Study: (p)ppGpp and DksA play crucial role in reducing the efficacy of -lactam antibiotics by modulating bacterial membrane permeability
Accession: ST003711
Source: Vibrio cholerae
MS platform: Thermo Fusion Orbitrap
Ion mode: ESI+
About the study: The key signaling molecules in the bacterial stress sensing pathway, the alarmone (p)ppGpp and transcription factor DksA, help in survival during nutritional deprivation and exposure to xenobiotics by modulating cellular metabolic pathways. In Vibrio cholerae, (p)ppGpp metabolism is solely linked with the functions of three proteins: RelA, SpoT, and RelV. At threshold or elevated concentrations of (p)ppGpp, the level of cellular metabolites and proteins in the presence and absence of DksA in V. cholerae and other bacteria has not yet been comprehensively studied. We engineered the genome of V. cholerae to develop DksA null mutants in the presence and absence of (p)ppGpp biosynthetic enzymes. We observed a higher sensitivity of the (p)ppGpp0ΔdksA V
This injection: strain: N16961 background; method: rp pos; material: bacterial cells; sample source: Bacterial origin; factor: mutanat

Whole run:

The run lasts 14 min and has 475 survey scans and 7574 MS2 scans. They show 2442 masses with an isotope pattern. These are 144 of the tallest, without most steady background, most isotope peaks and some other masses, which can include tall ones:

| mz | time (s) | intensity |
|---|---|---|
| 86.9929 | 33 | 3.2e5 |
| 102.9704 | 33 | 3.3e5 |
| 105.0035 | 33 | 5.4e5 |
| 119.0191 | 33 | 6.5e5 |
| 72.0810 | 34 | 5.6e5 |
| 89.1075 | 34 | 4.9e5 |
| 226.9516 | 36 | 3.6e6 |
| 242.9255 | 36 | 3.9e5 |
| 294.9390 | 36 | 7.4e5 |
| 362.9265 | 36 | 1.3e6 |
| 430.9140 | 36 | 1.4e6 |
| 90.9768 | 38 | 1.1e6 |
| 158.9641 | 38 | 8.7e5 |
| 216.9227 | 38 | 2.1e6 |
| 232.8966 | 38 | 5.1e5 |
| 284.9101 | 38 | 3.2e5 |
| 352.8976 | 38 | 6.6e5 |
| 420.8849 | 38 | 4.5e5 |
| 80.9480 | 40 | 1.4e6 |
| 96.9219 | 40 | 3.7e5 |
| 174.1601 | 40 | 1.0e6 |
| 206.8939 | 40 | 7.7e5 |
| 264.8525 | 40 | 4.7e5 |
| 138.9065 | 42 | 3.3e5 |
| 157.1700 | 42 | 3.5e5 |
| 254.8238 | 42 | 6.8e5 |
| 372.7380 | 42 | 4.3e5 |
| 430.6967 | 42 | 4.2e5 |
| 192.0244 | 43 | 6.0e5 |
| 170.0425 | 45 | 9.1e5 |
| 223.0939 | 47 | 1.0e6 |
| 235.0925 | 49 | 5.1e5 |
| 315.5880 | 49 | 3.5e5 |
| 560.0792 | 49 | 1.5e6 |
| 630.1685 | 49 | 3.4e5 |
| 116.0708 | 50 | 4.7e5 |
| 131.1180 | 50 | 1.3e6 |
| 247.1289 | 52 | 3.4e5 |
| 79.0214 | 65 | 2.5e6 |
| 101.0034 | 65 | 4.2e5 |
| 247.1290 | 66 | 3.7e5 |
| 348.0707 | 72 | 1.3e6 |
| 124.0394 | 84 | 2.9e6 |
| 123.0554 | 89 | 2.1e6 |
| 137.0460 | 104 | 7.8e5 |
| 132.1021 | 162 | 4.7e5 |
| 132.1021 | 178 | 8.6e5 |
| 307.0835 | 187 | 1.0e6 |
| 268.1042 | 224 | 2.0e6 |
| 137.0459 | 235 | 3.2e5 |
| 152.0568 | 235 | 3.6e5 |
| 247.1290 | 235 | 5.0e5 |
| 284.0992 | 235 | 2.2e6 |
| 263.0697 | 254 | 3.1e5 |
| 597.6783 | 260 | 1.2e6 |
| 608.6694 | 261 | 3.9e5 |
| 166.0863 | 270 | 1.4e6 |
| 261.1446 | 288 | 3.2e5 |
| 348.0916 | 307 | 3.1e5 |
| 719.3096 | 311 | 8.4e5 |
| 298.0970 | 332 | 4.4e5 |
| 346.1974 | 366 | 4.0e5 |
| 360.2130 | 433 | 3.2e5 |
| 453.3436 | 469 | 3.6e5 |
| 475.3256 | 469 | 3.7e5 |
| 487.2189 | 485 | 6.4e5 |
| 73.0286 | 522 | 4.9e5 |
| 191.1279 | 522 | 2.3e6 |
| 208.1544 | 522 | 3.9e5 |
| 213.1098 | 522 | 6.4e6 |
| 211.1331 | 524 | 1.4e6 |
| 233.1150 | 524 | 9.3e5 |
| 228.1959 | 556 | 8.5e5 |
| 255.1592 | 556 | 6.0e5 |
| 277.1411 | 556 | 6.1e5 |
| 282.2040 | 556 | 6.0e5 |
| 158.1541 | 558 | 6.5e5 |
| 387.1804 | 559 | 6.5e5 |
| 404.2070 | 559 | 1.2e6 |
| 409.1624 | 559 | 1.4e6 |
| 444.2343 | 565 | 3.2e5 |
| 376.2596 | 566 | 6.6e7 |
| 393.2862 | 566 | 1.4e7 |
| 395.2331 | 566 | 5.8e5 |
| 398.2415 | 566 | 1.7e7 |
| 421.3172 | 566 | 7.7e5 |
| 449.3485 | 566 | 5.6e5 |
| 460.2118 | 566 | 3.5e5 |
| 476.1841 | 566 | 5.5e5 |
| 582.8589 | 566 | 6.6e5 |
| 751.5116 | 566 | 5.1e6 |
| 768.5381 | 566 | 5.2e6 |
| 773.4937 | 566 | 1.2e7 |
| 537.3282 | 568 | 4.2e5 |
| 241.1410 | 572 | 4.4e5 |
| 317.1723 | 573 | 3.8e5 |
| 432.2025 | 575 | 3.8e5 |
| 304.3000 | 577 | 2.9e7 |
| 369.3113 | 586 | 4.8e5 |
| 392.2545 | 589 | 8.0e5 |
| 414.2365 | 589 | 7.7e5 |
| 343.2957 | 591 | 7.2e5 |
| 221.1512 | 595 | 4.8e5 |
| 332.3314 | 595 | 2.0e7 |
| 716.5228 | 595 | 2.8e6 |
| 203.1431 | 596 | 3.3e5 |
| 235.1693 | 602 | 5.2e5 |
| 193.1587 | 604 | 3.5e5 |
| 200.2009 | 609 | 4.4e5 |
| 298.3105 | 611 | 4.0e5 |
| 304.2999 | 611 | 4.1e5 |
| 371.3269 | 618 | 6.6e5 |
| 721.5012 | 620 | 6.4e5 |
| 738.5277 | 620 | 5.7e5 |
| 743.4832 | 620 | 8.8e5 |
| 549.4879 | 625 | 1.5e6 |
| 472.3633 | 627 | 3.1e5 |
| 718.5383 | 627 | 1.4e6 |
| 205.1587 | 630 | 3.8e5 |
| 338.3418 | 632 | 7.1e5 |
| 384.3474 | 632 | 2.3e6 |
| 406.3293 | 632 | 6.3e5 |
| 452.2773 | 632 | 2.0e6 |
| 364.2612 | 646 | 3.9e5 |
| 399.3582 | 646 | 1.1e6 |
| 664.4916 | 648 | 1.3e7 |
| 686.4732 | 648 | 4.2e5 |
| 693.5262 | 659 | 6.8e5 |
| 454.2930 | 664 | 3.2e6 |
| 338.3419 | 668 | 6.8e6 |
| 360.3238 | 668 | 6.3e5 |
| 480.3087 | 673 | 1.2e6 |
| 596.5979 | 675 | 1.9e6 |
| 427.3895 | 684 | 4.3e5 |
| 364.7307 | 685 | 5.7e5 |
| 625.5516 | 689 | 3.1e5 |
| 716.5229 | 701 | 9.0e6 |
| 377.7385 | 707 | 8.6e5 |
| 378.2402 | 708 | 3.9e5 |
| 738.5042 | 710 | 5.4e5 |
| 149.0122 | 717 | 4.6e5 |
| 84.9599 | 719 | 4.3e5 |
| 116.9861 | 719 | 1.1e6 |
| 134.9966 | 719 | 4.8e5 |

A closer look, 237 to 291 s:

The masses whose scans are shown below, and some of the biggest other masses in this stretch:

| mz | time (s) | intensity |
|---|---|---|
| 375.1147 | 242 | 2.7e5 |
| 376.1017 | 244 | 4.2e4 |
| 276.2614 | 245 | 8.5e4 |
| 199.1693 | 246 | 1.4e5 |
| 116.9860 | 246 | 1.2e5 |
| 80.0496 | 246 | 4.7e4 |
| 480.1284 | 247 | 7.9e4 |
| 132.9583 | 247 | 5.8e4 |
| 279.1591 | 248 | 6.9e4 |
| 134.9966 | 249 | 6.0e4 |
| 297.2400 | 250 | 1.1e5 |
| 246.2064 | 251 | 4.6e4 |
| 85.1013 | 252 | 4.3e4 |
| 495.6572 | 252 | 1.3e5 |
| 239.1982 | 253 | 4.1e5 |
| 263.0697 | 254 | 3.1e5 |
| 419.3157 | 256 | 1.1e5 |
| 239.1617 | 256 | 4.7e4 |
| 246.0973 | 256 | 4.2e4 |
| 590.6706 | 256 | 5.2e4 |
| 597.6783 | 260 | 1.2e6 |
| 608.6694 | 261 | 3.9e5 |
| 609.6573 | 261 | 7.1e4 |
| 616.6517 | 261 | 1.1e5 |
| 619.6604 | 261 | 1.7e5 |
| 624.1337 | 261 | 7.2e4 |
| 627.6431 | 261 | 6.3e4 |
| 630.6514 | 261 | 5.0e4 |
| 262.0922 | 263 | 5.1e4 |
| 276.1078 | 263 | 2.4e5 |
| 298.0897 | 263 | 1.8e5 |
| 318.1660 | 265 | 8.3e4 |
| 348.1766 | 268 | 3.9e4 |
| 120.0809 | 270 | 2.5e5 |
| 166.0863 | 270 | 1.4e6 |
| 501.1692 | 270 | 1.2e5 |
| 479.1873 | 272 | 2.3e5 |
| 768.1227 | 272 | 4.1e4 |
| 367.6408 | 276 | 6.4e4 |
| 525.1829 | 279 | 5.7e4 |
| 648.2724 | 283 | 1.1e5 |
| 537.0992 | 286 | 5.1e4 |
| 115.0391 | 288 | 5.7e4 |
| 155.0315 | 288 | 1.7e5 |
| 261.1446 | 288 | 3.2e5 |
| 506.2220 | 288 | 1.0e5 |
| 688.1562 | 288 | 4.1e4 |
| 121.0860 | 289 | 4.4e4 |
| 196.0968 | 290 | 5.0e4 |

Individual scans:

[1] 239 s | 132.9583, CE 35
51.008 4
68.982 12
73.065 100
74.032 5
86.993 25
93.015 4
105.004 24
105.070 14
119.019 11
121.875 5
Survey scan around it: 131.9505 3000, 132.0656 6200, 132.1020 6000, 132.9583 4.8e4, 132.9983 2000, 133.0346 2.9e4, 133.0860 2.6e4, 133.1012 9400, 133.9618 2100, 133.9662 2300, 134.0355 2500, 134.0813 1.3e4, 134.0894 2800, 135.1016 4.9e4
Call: Unassigned. The spectrum may be mixed.

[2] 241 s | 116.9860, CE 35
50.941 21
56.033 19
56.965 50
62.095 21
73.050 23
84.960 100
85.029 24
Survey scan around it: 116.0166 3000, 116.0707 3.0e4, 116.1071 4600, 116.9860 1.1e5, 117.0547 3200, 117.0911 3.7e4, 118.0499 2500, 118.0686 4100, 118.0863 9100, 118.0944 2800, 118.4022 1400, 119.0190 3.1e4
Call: Likely inorganic or metal-containing ion. This scan alone may not settle the call. Estimated probability 0.78.

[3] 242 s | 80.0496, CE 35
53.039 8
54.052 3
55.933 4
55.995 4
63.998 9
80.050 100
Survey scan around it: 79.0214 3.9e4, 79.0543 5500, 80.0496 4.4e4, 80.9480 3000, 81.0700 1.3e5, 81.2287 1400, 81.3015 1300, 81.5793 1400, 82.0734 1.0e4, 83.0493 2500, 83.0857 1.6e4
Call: Tentative composition C5H6N+.

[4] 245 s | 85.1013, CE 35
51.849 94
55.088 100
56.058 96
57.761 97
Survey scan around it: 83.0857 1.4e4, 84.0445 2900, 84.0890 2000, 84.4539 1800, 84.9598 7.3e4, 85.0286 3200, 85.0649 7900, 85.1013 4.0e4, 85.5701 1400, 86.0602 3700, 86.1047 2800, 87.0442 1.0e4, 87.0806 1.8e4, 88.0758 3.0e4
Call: Tentative composition C6H13+. This scan alone may not settle the call. Much of the strong signal is not assigned to this ion. The spectrum may be mixed.

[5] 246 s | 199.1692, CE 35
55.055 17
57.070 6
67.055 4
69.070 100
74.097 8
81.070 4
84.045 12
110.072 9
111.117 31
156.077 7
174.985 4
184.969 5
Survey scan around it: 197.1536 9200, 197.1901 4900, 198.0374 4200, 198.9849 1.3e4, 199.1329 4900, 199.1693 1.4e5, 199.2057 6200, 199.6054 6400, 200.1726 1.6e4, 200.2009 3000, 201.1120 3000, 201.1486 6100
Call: Ion C12H23O2+, likely [M+H]+ of C12H22O2; structure open. Estimated probability 0.86.
Peak assignments:
55.055: C4H7+
57.070: C4H9+
67.055: C5H7+
69.070: C5H9+
81.070: C6H9+
111.117: C8H15+

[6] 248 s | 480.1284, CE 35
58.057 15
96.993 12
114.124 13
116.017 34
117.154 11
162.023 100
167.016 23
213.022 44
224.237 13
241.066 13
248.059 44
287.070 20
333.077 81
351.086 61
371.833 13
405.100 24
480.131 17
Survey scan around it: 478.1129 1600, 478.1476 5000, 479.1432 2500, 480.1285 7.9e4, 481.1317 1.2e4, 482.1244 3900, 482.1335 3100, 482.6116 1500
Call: Ion C17H26N3O11S+, likely [M+H]+ of C17H25N3O11S; structure open. Estimated probability 0.89. Class: Carboxylic acids and derivatives.
Peak assignments:
96.993: C4HO3+
116.017: C4H6NOS+
162.023: C5H8NO3S+
167.016: C8H7O2S+
213.022: C9H9O4S+
241.066: C10H13N2O3S+
248.059: C9H14NO5S+
287.070: C11H15N2O5S+
333.077: C12H17N2O7S+
351.086: C12H19N2O8S+
480.131: C17H26N3O11S+ (precursor)

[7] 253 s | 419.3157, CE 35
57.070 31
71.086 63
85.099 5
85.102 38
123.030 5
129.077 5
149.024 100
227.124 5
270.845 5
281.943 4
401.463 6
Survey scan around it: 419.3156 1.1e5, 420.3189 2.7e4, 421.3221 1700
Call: Formula candidates: C26H43O4+, score 0.82. The first would be C26H42O4 as [M+H]+. Assuming C26H43O4+: fragments: 149.024 C8H5O3+, 85.102 C6H13+, 71.086 C5H11+, 57.070 C4H9+. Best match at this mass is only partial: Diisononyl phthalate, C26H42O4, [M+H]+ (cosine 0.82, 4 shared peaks).

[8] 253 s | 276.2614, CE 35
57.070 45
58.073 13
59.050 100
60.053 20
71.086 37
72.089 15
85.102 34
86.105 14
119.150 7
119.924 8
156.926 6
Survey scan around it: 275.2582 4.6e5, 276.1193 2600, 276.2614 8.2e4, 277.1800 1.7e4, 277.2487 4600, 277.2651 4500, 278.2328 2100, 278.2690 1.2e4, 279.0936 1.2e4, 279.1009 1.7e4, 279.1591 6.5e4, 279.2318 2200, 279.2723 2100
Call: Ion C16H35O3+, likely [M+H]+ of C16H34O3; structure open. What was isolated is the M+1 isotope of that ion. Estimated probability 0.92.

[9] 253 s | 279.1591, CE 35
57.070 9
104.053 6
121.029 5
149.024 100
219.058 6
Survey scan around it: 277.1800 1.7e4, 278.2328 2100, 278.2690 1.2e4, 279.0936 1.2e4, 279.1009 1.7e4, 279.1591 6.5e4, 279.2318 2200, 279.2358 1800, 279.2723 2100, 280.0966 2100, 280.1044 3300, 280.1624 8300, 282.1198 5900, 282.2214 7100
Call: Likely Dibutyl phthalate, CCCCOC(=O)c1ccccc1C(=O)OCCCC or a close isomer (C16H22O4, [M+H]+). Estimated probability 0.82. Class: Benzene and substituted derivatives.
Peak assignments:
57.070: C4H9+
121.029: C7H5O2+
149.024: C8H5O3+

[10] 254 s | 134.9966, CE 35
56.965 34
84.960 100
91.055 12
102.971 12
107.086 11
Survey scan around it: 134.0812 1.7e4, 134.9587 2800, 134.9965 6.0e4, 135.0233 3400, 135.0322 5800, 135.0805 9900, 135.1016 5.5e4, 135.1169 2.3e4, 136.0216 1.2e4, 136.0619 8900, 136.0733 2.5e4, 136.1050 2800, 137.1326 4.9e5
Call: Probably not a sample metabolite as such: calcium adduct ion, CaC2H7O4+. Estimated probability 0.78. The spectrum may be mixed.

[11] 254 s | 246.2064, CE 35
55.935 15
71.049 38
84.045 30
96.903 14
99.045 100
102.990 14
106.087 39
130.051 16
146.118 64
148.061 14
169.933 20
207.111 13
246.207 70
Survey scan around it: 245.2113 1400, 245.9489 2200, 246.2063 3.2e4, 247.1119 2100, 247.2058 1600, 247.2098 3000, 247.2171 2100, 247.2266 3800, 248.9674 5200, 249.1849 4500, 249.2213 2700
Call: Tentative composition C13H28NO3+. Estimated probability 0.76.
Peak assignments:
71.049: C4H7O+
84.045: C4H6NO+
99.045: C5H7O2+
106.087: C4H12NO2+
146.118: C7H16NO2+
246.207: C13H28NO3+ (precursor)

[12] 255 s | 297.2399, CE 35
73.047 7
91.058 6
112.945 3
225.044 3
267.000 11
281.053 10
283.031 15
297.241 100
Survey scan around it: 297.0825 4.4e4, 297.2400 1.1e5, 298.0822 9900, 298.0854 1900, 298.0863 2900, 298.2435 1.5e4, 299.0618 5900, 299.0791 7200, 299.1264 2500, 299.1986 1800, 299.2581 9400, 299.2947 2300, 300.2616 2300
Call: Composition C16H34NaO3+; not identified further. This ion alone may not settle the call.

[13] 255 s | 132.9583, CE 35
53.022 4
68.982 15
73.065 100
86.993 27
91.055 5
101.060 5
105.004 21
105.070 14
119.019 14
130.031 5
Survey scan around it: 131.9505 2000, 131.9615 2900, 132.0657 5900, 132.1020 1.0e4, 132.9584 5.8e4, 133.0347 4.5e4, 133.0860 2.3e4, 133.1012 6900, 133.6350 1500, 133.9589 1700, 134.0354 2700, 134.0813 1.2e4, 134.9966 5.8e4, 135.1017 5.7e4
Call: Unknown. The spectrum may be mixed.

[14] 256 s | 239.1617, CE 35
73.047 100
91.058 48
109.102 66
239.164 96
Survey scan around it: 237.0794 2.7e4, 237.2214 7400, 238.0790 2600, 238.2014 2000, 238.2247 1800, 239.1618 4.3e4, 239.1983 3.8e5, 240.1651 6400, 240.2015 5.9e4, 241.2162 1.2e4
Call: Likely siloxane background ion. This scan alone may not settle the call. Estimated probability 0.93. The spectrum may be mixed.

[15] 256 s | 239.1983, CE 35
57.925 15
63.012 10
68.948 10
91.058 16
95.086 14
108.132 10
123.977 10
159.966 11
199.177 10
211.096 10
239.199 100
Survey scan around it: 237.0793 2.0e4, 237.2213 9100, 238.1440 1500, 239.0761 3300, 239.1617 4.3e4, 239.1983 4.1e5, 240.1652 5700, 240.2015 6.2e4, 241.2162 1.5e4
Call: Likely siloxane background ion. This scan alone may not settle the call. Estimated probability 0.93.

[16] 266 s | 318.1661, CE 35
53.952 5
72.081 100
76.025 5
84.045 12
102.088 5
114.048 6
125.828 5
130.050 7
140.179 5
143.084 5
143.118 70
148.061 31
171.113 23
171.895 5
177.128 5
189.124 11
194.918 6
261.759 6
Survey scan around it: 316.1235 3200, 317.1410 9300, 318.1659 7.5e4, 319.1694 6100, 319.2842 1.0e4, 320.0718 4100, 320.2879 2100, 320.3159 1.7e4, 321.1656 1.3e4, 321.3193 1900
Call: Ion C13H24N3O6+, likely [M+H]+ of C13H23N3O6; structure open. Estimated probability 0.97. Class: Polypeptides.
Peak assignments:
72.081: C4H10N+
84.045: C4H6NO+
130.050: C5H8NO3+
143.118: C7H15N2O+
148.061: C5H10NO4+
171.113: C8H15N2O2+
177.128: C12H17O+
189.124: C8H17N2O3+
Chance of each structure for C13H23N3O6 [M+H]+:
Ala-Val-Glu, CC(N)C(=O)NC(C(=O)NC(CCC(=O)O)C(=O)O)C(C)C, p=0.47
something else, p=0.53

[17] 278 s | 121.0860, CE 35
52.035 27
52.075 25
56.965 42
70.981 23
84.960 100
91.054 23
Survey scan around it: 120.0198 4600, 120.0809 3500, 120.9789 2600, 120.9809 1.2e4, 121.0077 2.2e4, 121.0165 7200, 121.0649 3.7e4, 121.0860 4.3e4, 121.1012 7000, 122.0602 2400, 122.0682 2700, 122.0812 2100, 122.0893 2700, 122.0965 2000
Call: Tentative composition C5H13O3+. This scan alone may not settle the call. Much of the strong signal is not assigned to this ion. The spectrum may be mixed.

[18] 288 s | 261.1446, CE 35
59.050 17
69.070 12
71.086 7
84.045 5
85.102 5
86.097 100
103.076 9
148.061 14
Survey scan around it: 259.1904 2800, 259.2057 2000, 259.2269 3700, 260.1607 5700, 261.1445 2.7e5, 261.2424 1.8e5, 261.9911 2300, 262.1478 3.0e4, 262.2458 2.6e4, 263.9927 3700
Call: Ion C11H21N2O5+, likely [M+H]+ of C11H20N2O5; structure open. Estimated probability 0.88. Class: Carboxylic acids and derivatives.
Peak assignments:
59.050: C3H7O+
69.070: C5H9+
71.086: C5H11+
84.045: C4H6NO+
85.102: C6H13+
86.097: C5H12N+
103.076: C5H11O2+
148.061: C5H10NO4+
Chance of each structure for C11H20N2O5 [M+H]+:
Isoleucylglutamate, CCC(C)C(N)C(=O)NC(CCC(=O)O)C(=O)O, p=0.15
Leu-Glu, CC(C)CC(N)C(=O)NC(CCC(=O)O)C(=O)O, p=0.14
something else, p=0.71

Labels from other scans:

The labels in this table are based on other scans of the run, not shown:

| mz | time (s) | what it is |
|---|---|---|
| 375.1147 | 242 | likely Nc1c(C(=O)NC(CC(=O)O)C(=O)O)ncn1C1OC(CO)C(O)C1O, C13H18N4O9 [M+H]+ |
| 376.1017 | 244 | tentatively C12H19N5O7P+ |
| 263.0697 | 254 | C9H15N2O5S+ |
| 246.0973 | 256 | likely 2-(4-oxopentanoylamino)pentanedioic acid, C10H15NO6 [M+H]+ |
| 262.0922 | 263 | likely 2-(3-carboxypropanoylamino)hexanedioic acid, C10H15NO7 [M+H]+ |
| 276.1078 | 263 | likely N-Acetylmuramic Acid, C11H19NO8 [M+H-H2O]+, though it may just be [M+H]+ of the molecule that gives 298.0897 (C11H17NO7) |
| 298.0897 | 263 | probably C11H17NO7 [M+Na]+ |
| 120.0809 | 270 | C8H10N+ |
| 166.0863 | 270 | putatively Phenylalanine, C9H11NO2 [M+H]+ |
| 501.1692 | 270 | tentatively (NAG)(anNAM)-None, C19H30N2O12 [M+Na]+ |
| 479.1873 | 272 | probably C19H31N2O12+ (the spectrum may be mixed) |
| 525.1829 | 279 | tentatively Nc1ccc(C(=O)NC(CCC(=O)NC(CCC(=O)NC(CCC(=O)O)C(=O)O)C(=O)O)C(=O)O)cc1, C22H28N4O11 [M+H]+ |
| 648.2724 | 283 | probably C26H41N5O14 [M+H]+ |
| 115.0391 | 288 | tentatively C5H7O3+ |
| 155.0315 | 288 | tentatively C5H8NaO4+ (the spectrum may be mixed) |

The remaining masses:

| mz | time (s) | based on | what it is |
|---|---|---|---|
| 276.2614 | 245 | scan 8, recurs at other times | perhaps an isotope peak of C16H35O3+ (perhaps background, or a peak's tail) |
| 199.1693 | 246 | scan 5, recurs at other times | probably C12H22O2 [M+H]+ (perhaps background, or a peak's tail) |
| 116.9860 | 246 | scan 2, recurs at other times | probably an inorganic or metal-containing ion (perhaps background, or a peak's tail) |
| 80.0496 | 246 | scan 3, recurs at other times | tentatively C5H6N+ (perhaps background, or a peak's tail) |
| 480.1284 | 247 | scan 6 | probably C17H25N3O11S [M+H]+ |
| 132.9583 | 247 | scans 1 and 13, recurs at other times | no label (perhaps background, or a peak's tail) |
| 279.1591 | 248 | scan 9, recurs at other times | likely Dibutyl phthalate or an isomer, C16H22O4 [M+H]+, usually a lab contaminant (perhaps background, or a peak's tail) |
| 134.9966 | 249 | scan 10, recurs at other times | probably a calcium adduct ion (perhaps background, or a peak's tail) |
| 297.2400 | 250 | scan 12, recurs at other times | probably C16H34NaO3+ (perhaps background, or a peak's tail) |
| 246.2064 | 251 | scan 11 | tentatively C13H28NO3+ |
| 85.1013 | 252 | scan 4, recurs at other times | tentatively C6H13+ (the spectrum may be mixed) (perhaps background, or a peak's tail) |
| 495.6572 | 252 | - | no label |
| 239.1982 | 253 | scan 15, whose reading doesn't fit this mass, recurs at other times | no label (perhaps background, or a peak's tail) |
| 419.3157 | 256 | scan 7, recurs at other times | no label (perhaps background, or a peak's tail) |
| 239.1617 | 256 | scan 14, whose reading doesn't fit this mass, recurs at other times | no label (perhaps background, or a peak's tail) |
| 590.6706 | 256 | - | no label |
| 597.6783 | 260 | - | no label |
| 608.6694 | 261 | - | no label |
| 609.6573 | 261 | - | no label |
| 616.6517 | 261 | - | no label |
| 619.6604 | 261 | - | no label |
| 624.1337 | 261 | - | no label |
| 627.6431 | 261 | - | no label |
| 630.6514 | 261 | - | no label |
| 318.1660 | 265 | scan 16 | probably C13H23N3O6 [M+H]+ |
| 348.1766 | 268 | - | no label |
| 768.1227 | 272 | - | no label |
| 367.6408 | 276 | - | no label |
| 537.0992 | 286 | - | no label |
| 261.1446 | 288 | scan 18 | probably C11H20N2O5 [M+H]+ |
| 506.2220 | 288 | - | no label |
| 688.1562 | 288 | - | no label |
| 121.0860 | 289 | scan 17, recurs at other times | tentatively C5H13O3+ (the spectrum may be mixed) (perhaps background, or a peak's tail) |
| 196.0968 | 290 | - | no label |